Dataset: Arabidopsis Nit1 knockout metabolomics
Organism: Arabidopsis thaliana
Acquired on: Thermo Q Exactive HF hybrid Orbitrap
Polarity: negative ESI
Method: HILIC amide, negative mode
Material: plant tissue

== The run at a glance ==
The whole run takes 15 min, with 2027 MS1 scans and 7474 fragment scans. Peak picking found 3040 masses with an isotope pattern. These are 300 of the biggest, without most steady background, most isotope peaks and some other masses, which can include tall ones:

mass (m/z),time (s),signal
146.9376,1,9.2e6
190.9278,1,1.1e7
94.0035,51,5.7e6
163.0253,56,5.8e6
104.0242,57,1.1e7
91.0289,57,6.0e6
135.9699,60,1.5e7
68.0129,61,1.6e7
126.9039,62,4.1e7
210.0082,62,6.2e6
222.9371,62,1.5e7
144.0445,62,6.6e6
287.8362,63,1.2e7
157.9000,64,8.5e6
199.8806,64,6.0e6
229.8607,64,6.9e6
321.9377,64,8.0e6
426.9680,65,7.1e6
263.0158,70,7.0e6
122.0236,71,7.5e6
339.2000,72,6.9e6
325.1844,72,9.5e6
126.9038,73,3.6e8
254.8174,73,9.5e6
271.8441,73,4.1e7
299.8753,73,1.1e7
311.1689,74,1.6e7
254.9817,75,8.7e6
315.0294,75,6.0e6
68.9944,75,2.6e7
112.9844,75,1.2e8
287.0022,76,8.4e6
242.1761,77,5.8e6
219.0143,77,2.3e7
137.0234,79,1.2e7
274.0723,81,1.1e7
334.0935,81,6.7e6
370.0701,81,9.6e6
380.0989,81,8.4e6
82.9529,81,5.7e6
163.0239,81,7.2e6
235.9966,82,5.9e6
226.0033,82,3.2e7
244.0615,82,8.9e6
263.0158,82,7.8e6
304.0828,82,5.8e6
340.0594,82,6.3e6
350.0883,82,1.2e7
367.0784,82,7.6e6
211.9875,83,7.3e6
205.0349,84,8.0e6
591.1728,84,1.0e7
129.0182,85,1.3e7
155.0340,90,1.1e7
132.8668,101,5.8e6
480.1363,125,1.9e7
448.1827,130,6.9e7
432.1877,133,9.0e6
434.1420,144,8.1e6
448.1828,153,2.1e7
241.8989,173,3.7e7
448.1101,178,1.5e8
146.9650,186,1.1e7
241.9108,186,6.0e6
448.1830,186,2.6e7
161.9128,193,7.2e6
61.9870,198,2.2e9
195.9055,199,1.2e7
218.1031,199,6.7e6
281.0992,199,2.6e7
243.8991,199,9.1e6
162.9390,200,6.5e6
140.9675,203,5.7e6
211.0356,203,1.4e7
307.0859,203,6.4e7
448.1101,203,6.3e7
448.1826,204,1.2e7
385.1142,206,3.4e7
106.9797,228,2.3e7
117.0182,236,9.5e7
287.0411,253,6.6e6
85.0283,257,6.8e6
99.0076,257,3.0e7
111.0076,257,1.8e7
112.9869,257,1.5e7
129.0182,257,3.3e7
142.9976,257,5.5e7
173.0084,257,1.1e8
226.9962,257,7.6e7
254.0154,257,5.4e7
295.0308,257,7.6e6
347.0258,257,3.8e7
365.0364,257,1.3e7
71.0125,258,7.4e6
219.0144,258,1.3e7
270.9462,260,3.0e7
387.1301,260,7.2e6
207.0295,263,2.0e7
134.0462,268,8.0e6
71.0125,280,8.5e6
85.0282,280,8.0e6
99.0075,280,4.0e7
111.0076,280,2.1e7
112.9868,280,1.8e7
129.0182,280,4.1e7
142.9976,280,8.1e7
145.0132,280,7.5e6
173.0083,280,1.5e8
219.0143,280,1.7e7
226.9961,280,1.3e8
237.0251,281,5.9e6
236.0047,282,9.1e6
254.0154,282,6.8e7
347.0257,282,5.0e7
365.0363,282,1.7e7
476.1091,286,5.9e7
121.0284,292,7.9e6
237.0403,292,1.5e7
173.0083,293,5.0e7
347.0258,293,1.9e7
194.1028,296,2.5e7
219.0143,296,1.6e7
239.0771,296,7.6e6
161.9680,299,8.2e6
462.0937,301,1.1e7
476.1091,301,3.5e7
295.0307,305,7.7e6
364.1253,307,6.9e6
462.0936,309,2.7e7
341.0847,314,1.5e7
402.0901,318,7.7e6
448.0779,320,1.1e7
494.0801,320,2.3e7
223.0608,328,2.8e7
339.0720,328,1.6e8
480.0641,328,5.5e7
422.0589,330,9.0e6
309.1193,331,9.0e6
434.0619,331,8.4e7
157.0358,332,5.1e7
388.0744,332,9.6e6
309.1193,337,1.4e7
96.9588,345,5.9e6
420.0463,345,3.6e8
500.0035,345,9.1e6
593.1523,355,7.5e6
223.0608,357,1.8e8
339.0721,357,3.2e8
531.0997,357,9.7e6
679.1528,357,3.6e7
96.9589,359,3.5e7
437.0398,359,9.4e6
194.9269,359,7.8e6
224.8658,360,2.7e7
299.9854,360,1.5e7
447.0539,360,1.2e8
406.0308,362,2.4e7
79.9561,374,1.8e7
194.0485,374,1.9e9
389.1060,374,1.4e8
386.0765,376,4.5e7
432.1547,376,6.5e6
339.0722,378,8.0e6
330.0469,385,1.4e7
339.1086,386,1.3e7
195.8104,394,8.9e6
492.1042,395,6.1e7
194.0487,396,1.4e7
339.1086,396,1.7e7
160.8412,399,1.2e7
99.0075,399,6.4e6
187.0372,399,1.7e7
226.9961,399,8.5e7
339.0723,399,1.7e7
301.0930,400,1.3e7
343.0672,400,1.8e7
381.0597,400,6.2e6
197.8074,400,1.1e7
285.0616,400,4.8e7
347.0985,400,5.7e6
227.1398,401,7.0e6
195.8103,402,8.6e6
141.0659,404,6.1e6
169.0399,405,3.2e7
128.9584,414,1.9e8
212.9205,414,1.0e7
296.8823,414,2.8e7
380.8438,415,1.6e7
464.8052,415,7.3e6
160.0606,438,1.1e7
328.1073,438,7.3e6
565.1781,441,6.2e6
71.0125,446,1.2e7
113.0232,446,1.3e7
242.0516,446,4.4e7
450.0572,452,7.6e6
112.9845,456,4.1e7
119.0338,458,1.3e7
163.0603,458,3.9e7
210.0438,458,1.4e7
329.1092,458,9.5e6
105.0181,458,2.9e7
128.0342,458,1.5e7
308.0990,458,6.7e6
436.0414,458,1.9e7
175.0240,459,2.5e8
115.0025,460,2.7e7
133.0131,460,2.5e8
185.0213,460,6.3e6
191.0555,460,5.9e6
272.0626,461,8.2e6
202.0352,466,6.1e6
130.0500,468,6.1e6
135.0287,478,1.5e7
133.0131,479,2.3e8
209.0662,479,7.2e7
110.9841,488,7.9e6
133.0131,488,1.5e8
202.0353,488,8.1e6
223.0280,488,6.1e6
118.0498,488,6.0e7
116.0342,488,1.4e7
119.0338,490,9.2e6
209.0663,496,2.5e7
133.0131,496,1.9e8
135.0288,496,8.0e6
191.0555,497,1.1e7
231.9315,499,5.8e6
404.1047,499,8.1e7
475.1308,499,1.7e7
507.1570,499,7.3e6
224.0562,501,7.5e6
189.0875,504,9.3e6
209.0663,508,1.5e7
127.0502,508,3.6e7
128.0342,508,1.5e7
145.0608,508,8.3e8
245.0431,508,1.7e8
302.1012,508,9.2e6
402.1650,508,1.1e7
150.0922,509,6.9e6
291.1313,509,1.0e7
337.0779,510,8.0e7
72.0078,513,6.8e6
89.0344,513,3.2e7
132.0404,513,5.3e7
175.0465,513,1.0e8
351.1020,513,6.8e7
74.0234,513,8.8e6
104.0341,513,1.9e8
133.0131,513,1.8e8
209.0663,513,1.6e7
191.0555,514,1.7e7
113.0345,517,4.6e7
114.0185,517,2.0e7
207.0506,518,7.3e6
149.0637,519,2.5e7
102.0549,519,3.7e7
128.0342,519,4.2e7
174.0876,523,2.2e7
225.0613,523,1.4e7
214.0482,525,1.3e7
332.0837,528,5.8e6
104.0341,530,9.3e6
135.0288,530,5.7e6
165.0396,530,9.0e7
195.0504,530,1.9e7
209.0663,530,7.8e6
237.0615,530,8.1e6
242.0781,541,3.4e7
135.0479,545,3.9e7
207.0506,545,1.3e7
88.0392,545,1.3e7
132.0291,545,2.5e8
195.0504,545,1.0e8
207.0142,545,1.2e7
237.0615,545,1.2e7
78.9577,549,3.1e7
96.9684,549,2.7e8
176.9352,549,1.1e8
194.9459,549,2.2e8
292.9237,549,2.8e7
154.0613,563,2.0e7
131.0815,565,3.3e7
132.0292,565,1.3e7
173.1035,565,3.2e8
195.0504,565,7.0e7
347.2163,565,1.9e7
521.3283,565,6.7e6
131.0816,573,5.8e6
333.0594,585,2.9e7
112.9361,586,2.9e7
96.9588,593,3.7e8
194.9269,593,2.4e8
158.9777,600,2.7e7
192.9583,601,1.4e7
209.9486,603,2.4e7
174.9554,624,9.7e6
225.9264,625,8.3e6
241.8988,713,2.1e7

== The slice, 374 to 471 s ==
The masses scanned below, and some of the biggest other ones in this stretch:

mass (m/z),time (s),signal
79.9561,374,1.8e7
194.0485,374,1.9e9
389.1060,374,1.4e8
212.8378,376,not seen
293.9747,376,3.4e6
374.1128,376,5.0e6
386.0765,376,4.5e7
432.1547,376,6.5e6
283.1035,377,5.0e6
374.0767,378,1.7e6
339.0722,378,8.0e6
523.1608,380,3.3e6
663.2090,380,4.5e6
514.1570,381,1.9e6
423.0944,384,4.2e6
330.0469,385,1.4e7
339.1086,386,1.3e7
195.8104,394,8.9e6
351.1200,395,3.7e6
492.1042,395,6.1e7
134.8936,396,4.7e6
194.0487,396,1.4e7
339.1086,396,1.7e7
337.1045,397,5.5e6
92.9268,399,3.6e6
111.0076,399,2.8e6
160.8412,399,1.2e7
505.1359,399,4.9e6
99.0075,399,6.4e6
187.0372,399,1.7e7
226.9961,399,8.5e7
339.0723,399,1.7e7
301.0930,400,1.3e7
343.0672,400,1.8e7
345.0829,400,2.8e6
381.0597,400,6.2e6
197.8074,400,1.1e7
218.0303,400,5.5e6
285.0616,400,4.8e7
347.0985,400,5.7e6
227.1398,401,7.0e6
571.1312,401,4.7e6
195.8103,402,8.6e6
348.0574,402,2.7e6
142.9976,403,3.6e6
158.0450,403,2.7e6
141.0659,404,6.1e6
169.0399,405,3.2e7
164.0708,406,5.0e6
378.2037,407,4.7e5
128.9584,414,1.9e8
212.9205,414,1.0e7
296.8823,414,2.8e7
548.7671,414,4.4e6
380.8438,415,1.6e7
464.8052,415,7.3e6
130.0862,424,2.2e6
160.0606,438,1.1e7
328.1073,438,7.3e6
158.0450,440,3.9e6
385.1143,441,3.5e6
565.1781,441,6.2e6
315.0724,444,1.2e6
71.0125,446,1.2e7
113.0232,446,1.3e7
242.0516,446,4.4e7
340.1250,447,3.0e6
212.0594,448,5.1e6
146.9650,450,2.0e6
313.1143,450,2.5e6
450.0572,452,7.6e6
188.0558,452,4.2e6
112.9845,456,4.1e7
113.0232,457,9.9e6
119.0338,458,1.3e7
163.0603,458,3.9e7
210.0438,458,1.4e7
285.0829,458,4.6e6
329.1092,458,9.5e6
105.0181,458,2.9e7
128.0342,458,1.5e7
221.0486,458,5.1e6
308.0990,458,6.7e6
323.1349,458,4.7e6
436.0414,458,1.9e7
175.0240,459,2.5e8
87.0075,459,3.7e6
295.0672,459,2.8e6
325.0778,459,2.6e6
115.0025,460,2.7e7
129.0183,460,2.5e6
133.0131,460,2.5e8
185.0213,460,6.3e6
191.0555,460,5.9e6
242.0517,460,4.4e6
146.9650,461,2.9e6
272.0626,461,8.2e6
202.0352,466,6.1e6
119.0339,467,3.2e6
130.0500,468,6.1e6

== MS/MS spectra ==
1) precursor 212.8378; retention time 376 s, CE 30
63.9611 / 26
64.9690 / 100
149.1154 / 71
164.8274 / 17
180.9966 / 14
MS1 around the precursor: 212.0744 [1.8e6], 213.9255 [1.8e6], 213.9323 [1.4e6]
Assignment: Reads as inorganic or metal-containing ion. Confidence 0.65.

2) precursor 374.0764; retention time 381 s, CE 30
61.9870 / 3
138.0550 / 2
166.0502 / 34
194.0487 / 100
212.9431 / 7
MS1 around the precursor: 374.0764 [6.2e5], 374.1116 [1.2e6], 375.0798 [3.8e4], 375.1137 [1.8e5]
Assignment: Formula candidates: C11H22NO9P2-, score 0.68; C13H17N3O8P-, score 0.29. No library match. The spectrum may be mixed.

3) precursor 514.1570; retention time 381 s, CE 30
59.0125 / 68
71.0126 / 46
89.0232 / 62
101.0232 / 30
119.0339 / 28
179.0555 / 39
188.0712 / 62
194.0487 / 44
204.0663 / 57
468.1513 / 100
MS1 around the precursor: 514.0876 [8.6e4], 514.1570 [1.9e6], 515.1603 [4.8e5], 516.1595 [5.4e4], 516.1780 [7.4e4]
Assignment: The ion is C22H28NO13-. Confidence 0.94.
Peaks:
- 59.0125 C2H3O2-
- 71.0126 C3H3O2-
- 89.0232 C3H5O3-
- 101.0232 C4H5O3-
- 119.0339 C4H7O4-
- 179.0555 C6H11O6-
- 188.0712 C11H10NO2-
- 204.0663 C11H10NO3-
- 468.1513 C21H26NO11-

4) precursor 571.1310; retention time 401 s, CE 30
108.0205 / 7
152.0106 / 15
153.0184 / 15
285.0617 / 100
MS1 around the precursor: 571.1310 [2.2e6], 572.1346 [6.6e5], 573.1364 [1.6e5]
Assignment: The ion is C24H27O16-. Confidence 0.92. Class: Organooxygen compounds.
Peaks:
- 153.0184 C7H5O4-
- 285.0617 C12H13O8-

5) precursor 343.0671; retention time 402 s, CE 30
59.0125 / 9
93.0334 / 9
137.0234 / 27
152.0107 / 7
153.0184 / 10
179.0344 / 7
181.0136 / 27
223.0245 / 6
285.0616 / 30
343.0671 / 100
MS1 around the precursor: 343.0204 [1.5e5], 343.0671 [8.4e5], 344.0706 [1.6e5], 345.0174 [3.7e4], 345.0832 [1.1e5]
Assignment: Ion C14H15O10-, likely [M-H]- of C14H16O10; structure open. Confidence 0.95.
Peaks:
- 59.0125 C2H3O2-
- 93.0334 C6H5O-
- 137.0234 C7H5O3-
- 153.0184 C7H5O4-
- 179.0344 C9H7O4-
- 181.0136 C8H5O5-
- 223.0245 C10H7O6-
- 285.0616 C12H13O8-
- 343.0671 C14H15O10- precursor

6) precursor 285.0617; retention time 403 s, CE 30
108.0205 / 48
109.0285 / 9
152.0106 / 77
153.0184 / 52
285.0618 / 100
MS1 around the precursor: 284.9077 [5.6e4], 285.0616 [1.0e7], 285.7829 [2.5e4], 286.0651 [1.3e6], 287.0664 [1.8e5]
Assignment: The ion is C12H13O8-. Confidence 1.00. Class: Organooxygen compounds.
Peaks:
- 109.0285 C6H5O2-
- 153.0184 C7H5O4-
- 285.0618 C12H13O8- precursor

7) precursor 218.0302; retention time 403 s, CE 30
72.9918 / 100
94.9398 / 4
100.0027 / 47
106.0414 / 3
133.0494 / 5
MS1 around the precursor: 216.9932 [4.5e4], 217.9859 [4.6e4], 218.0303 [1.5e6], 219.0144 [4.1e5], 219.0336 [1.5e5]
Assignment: Ion C7H8NO7-; neutral C7H9NO7, RDBE 4; structure open.
Peaks:
- 72.9918 C2HO3-
- 100.0027 C3H2NO3-

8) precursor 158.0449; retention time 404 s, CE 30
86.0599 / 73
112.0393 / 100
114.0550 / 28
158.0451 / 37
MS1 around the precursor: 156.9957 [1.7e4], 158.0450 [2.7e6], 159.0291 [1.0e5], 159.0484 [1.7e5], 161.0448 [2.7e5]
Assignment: The ion is C6H8NO4-. Confidence 1.00.
Peaks:
- 86.0599 C4H8NO-
- 112.0393 C5H6NO2-
- 114.0550 C5H8NO2-
- 158.0451 C6H8NO4- precursor

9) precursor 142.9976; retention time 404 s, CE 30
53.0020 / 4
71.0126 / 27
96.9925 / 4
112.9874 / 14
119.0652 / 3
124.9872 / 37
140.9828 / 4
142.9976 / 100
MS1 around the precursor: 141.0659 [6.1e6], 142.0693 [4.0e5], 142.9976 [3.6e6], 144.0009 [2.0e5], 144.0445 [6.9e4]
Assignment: The ion is C5H3O5-. Confidence 1.00.
Peaks:
- 53.0020 C3HO-
- 71.0126 C3H3O2-
- 96.9925 C4HO3-
- 112.9874 C4HO4-
- 142.9976 C5H3O5- precursor

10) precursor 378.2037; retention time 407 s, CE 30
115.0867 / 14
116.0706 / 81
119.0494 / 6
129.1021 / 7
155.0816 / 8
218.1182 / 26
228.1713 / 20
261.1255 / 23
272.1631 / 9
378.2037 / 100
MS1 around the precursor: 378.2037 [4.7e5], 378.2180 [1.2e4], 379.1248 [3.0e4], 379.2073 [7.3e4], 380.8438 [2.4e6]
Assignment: The ion is C19H28N3O5-. Confidence 1.00.
Peaks:
- 115.0867 C5H11N2O-
- 116.0706 C5H10NO2-
- 119.0494 C8H7O-
- 129.1021 C6H13N2O-
- 155.0816 C7H11N2O2-
- 218.1182 C13H16NO2-
- 272.1631 C17H22NO2-
- 378.2037 C19H28N3O5- precursor

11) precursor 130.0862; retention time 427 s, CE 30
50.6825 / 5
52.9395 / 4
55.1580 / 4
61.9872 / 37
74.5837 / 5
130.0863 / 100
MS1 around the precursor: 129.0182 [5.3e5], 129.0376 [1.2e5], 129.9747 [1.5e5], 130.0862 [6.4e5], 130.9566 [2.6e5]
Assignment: The ion is C6H12NO2-.

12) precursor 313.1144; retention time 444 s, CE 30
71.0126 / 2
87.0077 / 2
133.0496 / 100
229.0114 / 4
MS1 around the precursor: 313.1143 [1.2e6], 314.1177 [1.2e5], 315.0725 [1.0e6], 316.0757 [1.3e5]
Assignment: Tentative composition C11H21O10-. Confidence 0.81.
Peaks:
- 133.0496 C5H9O4-

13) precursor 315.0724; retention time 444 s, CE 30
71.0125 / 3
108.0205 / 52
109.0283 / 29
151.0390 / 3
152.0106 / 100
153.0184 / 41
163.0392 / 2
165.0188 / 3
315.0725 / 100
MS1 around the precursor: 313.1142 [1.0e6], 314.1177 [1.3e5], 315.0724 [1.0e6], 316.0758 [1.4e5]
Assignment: Ion C13H15O9-, likely [M-H]- of C13H16O9; structure open. Confidence 1.00. Class: Organooxygen compounds.
Peaks:
- 109.0283 C6H5O2-
- 153.0184 C7H5O4-
- 315.0725 C13H15O9- precursor
Possible structures for C13H16O9 [M-H]- (probability):
- 15% gentisic acid 5-O-beta-glucoside, O=C(O)c1cc(OC2OC(CO)C(O)C(O)C2O)ccc1O
- 4% Protocatechuic acid 4-O-beta-glucoside, O=C(O)c1ccc(OC2OC(CO)C(O)C(O)C2O)c(O)c1
- 3% 2,3-dihydroxybenzoic acid 3-O-glucoside, O=C(O)c1cccc(OC2OC(CO)C(O)C(O)C2O)c1O
- 3% 2,5-dihydroxybenzoic acid 2-O-glucoside, O=C(O)c1cc(O)ccc1OC1OC(CO)C(O)C(O)C1O
- 75% not listed

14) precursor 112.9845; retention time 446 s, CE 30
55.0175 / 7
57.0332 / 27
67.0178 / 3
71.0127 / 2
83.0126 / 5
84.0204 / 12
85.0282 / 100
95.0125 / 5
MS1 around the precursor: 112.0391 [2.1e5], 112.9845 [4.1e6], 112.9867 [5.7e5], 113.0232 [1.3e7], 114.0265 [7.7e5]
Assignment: The ion is C2F3O2-. Some main peaks are unassigned, so the spectrum may be mixed. The spectrum may be mixed.

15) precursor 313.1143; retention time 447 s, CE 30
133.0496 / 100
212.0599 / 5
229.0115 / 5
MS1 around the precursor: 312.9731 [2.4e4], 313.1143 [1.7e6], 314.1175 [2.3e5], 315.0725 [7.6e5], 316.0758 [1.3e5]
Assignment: Tentative composition C11H21O10-. Confidence 0.81.
Peaks:
- 133.0496 C5H9O4-

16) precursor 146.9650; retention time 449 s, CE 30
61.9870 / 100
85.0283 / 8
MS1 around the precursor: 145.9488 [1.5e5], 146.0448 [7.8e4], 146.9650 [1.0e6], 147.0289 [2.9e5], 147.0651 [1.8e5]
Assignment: Reads as inorganic or metal-containing ion. Confidence 0.65.

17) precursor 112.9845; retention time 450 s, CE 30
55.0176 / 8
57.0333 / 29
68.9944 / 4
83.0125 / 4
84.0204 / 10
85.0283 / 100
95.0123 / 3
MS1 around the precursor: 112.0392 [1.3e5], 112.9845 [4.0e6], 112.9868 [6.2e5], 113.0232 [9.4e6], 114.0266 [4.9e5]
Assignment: The ion is C2F3O2-. Some main peaks are unassigned, so the spectrum may be mixed. The spectrum may be mixed.

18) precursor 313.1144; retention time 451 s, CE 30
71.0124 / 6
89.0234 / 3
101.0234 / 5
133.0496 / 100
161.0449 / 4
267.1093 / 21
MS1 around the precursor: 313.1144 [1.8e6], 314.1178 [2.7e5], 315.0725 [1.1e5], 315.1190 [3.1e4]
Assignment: Tentative composition C11H21O10-. Confidence 0.81.
Peaks:
- 71.0124 C3H3O2-
- 101.0234 C4H5O3-
- 133.0496 C5H9O4-

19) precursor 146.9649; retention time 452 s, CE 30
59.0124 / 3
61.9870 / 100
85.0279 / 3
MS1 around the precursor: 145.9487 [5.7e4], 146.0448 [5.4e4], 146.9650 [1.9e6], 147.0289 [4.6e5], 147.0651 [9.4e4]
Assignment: Reads as inorganic or metal-containing ion. A better scan would help confirm this. Confidence 0.78.

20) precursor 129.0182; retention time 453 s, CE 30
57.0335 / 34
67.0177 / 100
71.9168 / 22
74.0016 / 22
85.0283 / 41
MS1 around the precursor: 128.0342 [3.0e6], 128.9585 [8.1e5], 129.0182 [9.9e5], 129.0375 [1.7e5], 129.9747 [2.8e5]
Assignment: Tentative composition C5H5O4-. May be an in-source fragment. Confidence 0.88. The spectrum may be mixed.
Peaks:
- 57.0335 C3H5O-
- 67.0177 C4H3O-
- 85.0283 C4H5O2-

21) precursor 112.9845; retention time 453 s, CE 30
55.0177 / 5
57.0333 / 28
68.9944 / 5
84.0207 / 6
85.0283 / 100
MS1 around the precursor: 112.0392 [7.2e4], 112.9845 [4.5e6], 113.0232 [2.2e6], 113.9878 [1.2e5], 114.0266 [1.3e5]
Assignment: The ion is C2F3O2-. Some main peaks are unassigned, so the spectrum may be mixed.

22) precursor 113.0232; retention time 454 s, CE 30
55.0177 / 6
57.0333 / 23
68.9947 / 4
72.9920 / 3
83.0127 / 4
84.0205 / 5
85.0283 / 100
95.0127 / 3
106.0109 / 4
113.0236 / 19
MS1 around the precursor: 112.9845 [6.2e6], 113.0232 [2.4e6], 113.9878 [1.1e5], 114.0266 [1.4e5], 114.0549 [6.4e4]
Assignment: Ion C5H5O3-, likely [M-H]- of C5H6O3; structure open. Confidence 0.88. The spectrum may be mixed.
Peaks:
- 55.0177 C3H3O-
- 57.0333 C3H5O-
- 85.0283 C4H5O2-
- 113.0236 C5H5O3- precursor
Possible structures for C5H6O3 [M-H]- (probability):
- 39% CC1=C(O)C(=O)CO1
- 6% 2-methyloxolane-3,4-dione, CC1OCC(=O)C1=O
- 4% 3-hydroxy-2H-pyran-5-one, O=C1C=C(O)COC1
- 51% not listed

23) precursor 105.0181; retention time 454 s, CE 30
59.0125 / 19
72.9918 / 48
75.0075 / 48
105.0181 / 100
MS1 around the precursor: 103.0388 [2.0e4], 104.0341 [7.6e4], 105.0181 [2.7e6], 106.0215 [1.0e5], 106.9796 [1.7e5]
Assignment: Tentative composition C3H5O4-. Confidence 0.85.
Peaks:
- 59.0125 C2H3O2-
- 72.9918 C2HO3-
- 75.0075 C2H3O3-
- 105.0181 C3H5O4- precursor

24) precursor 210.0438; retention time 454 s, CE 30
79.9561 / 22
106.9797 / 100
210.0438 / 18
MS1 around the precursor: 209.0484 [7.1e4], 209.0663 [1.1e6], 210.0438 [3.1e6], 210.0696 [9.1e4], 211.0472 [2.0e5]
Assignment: Ion C6H12NO5S-, likely [M-H]- of C6H13NO5S; structure open. Confidence 0.75. Class: Organic sulfonic acids and derivatives.
Peaks:
- 106.9797 C2H3O3S-
- 210.0438 C6H12NO5S- precursor
Possible structures for C6H13NO5S [M-H]- (probability):
- 12% O=S(=O)(O)CC[N+]1([O-])CCOCC1 (in silico)
- 3% CCON(CCS(=O)(=O)O)C(C)=O (in silico)
- 85% not listed

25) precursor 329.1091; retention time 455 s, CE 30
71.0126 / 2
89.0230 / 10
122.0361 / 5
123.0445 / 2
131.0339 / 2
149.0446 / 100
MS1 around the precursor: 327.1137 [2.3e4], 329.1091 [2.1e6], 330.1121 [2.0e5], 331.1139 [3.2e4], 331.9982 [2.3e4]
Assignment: Precursor loses C6H12O6 to 149.0446. Low-mass fragments fit 89.0230 C3H5O3-. Formula candidates: C12H17N4O7-, score 0.11. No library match.

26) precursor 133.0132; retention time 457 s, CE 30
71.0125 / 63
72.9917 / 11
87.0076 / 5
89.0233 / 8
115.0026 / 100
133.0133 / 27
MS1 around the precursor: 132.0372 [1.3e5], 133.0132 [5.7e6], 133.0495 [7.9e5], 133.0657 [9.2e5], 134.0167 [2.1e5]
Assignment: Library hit: Malic acid; C4H6O5; [M-H]-; O=C(O)CC(O)C(=O)O. Compound class: Hydroxy acids and derivatives.
Peaks:
- 71.0125 C3H3O2-
- 72.9917 C2HO3-
- 87.0076 C3H3O3-
- 89.0233 C3H5O3-
- 115.0026 C4H3O4-
- 133.0133 C4H5O5- precursor

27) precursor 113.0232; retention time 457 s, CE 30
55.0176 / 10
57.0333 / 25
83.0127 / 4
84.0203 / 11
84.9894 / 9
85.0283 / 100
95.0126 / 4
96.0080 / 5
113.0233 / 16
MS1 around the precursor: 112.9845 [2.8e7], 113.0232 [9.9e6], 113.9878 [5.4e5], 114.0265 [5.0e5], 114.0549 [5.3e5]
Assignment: Ion C5H5O3-, likely [M-H]- of C5H6O3; structure open. Confidence 0.87. The spectrum may be mixed.
Peaks:
- 55.0176 C3H3O-
- 57.0333 C3H5O-
- 85.0283 C4H5O2-
- 113.0233 C5H5O3- precursor
Possible structures for C5H6O3 [M-H]- (probability):
- 39% CC1=C(O)C(=O)CO1
- 6% 2-methyloxolane-3,4-dione, CC1OCC(=O)C1=O
- 4% 3-hydroxy-2H-pyran-5-one, O=C1C=C(O)COC1
- 51% not listed

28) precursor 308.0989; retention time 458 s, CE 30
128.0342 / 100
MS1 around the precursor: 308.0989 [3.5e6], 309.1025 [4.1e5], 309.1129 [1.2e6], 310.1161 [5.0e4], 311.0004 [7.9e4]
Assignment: Ion C11H18NO9-, likely [M-H]- of C11H19NO9; structure open. A better scan would help confirm this. Confidence 0.82.
Peaks:
- 128.0342 C5H6NO3-
Possible structures for C11H19NO9 [M-H]- (probability):
- 34% NC(CCC(=O)OC1OC(CO)C(O)C(O)C1O)C(=O)O
- 66% not listed

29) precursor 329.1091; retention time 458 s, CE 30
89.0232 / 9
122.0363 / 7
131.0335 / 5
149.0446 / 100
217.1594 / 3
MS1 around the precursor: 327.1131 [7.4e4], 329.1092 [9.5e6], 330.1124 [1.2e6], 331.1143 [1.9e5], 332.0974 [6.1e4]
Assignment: Precursor loses C6H12O6 to 149.0446. Low-mass fragments fit 89.0232 C3H5O3-. Formula candidates: C12H17N4O7-, score 0.32. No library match.

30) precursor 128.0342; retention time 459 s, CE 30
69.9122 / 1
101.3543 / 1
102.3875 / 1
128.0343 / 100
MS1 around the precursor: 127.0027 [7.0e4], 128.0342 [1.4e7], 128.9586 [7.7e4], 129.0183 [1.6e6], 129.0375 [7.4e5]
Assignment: Tentative composition C5H6NO3-. May be an in-source fragment.

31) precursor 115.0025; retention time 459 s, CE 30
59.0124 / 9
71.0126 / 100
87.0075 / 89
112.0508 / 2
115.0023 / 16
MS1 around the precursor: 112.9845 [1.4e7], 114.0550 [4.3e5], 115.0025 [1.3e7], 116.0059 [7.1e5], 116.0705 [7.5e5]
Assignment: Comes out with scan 26, and together they fit one molecule, C4H6O5, as [M-H]- there and [M-H-H2O]- here. Likely Malic acid, O=C(O)CC(O)C(=O)O (C4H6O5, [M-H-H2O]-). Another ion of the same compound would help confirm this. Confidence 0.73.
Peaks:
- 59.0124 C2H3O2- acetate or sugar cross-ring ion
- 71.0126 C3H3O2-
- 87.0075 C3H3O3-
- 115.0023 C4H3O4- precursor

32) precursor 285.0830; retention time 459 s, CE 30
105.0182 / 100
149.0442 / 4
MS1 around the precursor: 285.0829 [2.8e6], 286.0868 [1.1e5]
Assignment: Tentative composition C9H17O10-. Confidence 0.79. Class: Fatty Acyls.
Peaks:
- 105.0182 C3H5O4-
- 149.0442 C5H9O5-

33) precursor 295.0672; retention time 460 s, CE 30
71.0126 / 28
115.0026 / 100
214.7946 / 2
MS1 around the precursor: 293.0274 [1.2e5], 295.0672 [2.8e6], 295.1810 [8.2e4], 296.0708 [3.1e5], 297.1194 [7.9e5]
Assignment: Tentative composition C10H15O10-. Confidence 0.81.
Peaks:
- 71.0126 C3H3O2-
- 115.0026 C4H3O4-
Possible structures for C10H16O10 [M-H]- (probability):
- 27% Malic acid-1-O-glucopyranoside, O=C(O)CC(OC1OC(CO)C(O)C(O)C1O)C(=O)O
- 7% O=C(O)C=CC(=O)OC(O)C(O)C(O)C(O)C(O)CO
- 6% O=CC(OC(=O)C(O)CC(=O)O)C(O)C(O)C(O)CO
- 6% O=C(O)CC(O)C(=O)OCC1OC(O)C(O)C(O)C1O
- 54% not listed

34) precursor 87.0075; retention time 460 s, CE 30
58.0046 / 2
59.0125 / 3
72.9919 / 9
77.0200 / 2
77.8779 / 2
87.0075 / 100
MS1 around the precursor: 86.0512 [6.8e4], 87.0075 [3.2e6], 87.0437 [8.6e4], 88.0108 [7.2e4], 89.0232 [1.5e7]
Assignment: Precursor loses CO to 59.0125. Formula candidates: C3H3O3-, score 0.73. Top candidate: [M-H]- of C3H4O3. Assuming C3H3O3-: fragments: 72.9919 C2HO3-, 59.0125 C2H3O2-. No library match.

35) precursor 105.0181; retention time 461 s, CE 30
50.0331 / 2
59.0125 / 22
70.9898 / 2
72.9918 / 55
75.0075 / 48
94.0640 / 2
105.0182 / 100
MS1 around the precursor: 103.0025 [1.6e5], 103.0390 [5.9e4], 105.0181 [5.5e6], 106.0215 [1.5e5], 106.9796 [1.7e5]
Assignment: Tentative composition C3H5O4-. Confidence 0.85.
Peaks:
- 59.0125 C2H3O2-
- 72.9918 C2HO3-
- 75.0075 C2H3O3-
- 105.0182 C3H5O4- precursor

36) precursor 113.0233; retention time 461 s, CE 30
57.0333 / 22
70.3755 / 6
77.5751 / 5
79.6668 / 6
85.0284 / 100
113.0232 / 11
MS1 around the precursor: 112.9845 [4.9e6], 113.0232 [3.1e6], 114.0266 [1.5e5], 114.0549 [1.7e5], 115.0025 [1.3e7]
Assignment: Ion C5H5O3-, likely [M-H]- of C5H6O3; structure open. Confidence 0.98. Class: Organooxygen compounds. The spectrum may be mixed.
Peaks:
- 57.0333 C3H5O-
- 85.0284 C4H5O2-
- 113.0232 C5H5O3- precursor
Possible structures for C5H6O3 [M-H]- (probability):
- 31% CC1=C(O)C(=O)CO1
- 5% 3-hydroxy-2-oxopent-3-enal, CC=C(O)C(=O)C=O
- 4% 5-hydroxy-2-oxopent-3-enal, O=CC(=O)C=CCO
- 3% CC1=COC(O)C1=O (in silico)
- 57% not listed

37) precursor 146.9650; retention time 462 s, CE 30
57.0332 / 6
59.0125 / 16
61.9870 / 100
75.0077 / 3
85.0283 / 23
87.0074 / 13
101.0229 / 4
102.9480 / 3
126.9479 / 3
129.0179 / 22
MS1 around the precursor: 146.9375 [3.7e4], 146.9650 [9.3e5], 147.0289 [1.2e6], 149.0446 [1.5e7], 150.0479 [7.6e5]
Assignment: Reads as inorganic or metal-containing ion. A better scan would help confirm this. Confidence 0.76. The spectrum may be mixed.

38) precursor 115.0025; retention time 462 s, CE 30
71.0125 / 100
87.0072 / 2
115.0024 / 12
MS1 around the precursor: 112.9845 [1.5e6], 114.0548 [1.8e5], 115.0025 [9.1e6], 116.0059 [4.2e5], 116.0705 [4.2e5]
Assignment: Appears at about the same time as scan 26, and the two masses fit one molecule, C4H6O5, as [M-H]- there and [M-H-H2O]- here. That would make the ion C4H3O4-.
Peaks:
- 71.0125 C3H3O2-
- 115.0024 C4H3O4- precursor
Possible structures for C4H4O4 [M-H]- (probability):
- 36% Fumaric acid, O=C(O)C=CC(=O)O
- 64% not listed

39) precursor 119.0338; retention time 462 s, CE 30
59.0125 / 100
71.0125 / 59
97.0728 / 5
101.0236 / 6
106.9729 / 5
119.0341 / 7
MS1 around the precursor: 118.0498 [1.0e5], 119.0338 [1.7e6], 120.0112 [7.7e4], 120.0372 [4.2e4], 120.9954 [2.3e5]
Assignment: Tentative composition C4H7O4-. Confidence 0.72.
Peaks:
- 59.0125 C2H3O2-
- 71.0125 C3H3O2-
- 101.0236 C4H5O3-
- 119.0341 C4H7O4- precursor

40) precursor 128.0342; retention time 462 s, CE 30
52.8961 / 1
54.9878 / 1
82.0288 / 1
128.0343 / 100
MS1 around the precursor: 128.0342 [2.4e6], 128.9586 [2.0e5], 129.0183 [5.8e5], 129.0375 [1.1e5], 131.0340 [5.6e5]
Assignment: Tentative composition C5H6NO3-. May be an in-source fragment.

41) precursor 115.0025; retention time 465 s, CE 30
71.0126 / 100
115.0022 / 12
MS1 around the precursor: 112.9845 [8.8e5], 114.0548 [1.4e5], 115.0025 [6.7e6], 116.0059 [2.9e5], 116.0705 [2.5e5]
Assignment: Appears at about the same time as scan 26, and the two masses fit one molecule, C4H6O5, as [M-H]- there and [M-H-H2O]- here. Likely Malic acid, O=C(O)CC(O)C(=O)O (C4H6O5, [M-H-H2O]-). Another ion of the same compound would help confirm this. Confidence 0.72.
Peaks:
- 71.0126 C3H3O2-
- 115.0022 C4H3O4- precursor

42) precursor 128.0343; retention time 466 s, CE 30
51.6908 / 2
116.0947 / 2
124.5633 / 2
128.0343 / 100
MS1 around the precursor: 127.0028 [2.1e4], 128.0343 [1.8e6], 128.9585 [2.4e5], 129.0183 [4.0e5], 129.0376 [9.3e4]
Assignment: The ion is C5H6NO3-. A better scan would help confirm this.

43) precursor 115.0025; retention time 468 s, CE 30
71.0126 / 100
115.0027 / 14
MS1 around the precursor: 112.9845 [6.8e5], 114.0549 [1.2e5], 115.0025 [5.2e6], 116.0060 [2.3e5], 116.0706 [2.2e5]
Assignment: Comes out with scan 26, and the two masses fit one molecule, C4H6O5, as [M-H]- there and [M-H-H2O]- here. That would make the ion C4H3O4-.
Peaks:
- 71.0126 C3H3O2-
- 115.0027 C4H3O4- precursor
Possible structures for C4H4O4 [M-H]- (probability):
- 33% Fumaric acid, O=C(O)C=CC(=O)O
- 3% 3-hydroxy-4-oxobut-2-enoic acid, O=CC(O)=CC(=O)O
- 3% 2-methyl-3-oxooxirane-2-carboxylic acid, CC1(C(=O)O)OC1=O
- 61% not listed

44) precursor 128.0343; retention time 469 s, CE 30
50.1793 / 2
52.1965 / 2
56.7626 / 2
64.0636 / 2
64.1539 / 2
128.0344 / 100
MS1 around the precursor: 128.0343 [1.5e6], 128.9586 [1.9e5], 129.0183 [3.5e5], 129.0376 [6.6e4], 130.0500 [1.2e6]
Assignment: The ion is C5H6NO3-. A better scan would help confirm this.

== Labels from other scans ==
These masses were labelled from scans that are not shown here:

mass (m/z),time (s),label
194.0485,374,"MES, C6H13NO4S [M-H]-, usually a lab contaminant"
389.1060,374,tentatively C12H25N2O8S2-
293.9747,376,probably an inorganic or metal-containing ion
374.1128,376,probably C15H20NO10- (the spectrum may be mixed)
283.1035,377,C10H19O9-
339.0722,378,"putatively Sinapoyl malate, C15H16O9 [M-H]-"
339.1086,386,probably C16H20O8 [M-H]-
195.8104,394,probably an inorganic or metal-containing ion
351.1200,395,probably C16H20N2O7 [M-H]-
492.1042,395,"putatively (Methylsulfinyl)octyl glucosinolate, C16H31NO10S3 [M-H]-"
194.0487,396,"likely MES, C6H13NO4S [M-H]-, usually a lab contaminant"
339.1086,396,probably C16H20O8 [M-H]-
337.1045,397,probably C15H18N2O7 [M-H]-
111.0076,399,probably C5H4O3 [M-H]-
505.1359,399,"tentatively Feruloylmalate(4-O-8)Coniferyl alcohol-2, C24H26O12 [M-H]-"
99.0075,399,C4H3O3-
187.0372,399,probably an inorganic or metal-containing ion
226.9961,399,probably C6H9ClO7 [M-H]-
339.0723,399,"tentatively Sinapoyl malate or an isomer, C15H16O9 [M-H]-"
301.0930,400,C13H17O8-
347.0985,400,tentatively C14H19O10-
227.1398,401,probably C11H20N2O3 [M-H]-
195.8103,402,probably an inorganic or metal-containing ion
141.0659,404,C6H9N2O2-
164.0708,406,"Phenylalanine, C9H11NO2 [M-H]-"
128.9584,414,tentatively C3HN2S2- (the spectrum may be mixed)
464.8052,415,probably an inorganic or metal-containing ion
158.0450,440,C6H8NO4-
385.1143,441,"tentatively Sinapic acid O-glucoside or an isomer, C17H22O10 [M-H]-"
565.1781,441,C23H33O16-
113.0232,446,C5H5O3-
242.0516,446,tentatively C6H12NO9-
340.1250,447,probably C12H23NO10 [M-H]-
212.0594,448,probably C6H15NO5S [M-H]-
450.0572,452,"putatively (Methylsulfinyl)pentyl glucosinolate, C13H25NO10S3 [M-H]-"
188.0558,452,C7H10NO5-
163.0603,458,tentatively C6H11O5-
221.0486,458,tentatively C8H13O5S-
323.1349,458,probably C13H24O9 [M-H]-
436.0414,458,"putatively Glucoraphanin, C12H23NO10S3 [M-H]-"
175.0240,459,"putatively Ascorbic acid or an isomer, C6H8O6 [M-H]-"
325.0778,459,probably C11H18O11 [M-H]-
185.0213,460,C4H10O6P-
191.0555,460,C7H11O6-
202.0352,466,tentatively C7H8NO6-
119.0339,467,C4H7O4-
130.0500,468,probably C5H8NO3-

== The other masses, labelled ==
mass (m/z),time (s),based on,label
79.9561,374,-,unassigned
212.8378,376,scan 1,"probably an inorganic or metal-containing ion (not in the survey scan, so doubtful)"
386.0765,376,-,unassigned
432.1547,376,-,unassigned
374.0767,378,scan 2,unassigned
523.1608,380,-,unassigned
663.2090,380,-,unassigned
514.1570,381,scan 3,C22H28NO13-
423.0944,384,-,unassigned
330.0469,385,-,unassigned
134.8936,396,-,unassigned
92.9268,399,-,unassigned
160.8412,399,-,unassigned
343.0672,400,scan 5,probably C14H16O10 [M-H]-
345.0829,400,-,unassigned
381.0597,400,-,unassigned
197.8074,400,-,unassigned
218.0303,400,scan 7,C7H8NO7-
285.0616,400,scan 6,C12H13O8-
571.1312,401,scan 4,C24H27O16-
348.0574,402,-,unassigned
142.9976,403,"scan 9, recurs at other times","C5H3O5- (perhaps background, or a peak's tail)"
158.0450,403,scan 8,C6H8NO4-
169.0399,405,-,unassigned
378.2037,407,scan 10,C19H28N3O5-
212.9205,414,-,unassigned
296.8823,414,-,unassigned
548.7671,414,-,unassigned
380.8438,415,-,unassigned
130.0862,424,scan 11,probably C6H12NO2-
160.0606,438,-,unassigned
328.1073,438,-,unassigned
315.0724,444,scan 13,probably C13H16O9 [M-H]-
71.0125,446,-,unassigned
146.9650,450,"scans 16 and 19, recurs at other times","probably an inorganic or metal-containing ion (perhaps background, or a peak's tail)"
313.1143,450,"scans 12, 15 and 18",tentatively C11H21O10-
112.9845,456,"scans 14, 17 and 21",probably C2F3O2- (the spectrum may be mixed)
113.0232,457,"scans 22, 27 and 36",probably C5H6O3 [M-H]- (the spectrum may be mixed)
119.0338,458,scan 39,tentatively C4H7O4-
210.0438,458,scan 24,probably C6H13NO5S [M-H]-
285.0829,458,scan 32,tentatively C9H17O10-
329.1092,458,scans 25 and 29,unassigned
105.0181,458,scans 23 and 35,tentatively C3H5O4-
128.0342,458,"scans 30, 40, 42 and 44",tentatively C5H6NO3-
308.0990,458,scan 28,probably C11H19NO9 [M-H]-
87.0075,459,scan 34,unassigned
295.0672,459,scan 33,tentatively C10H15O10-
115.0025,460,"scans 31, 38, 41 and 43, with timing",probably [M-H-H2O]- of the molecule that gives 133.0131 (putatively Malic acid)
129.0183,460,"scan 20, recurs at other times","tentatively C5H5O4- (the spectrum may be mixed) (perhaps background, or a peak's tail)"
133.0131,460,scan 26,"putatively Malic acid, C4H6O5 [M-H]-"
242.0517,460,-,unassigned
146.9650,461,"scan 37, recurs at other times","probably an inorganic or metal-containing ion (perhaps background, or a peak's tail)"
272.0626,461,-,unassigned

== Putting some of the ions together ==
- At 460 s, 2 masses probably come from one molecule, putatively Malic acid (C4H6O5): 133.0131 [M-H]- and 115.0025 [M-H-H2O]-.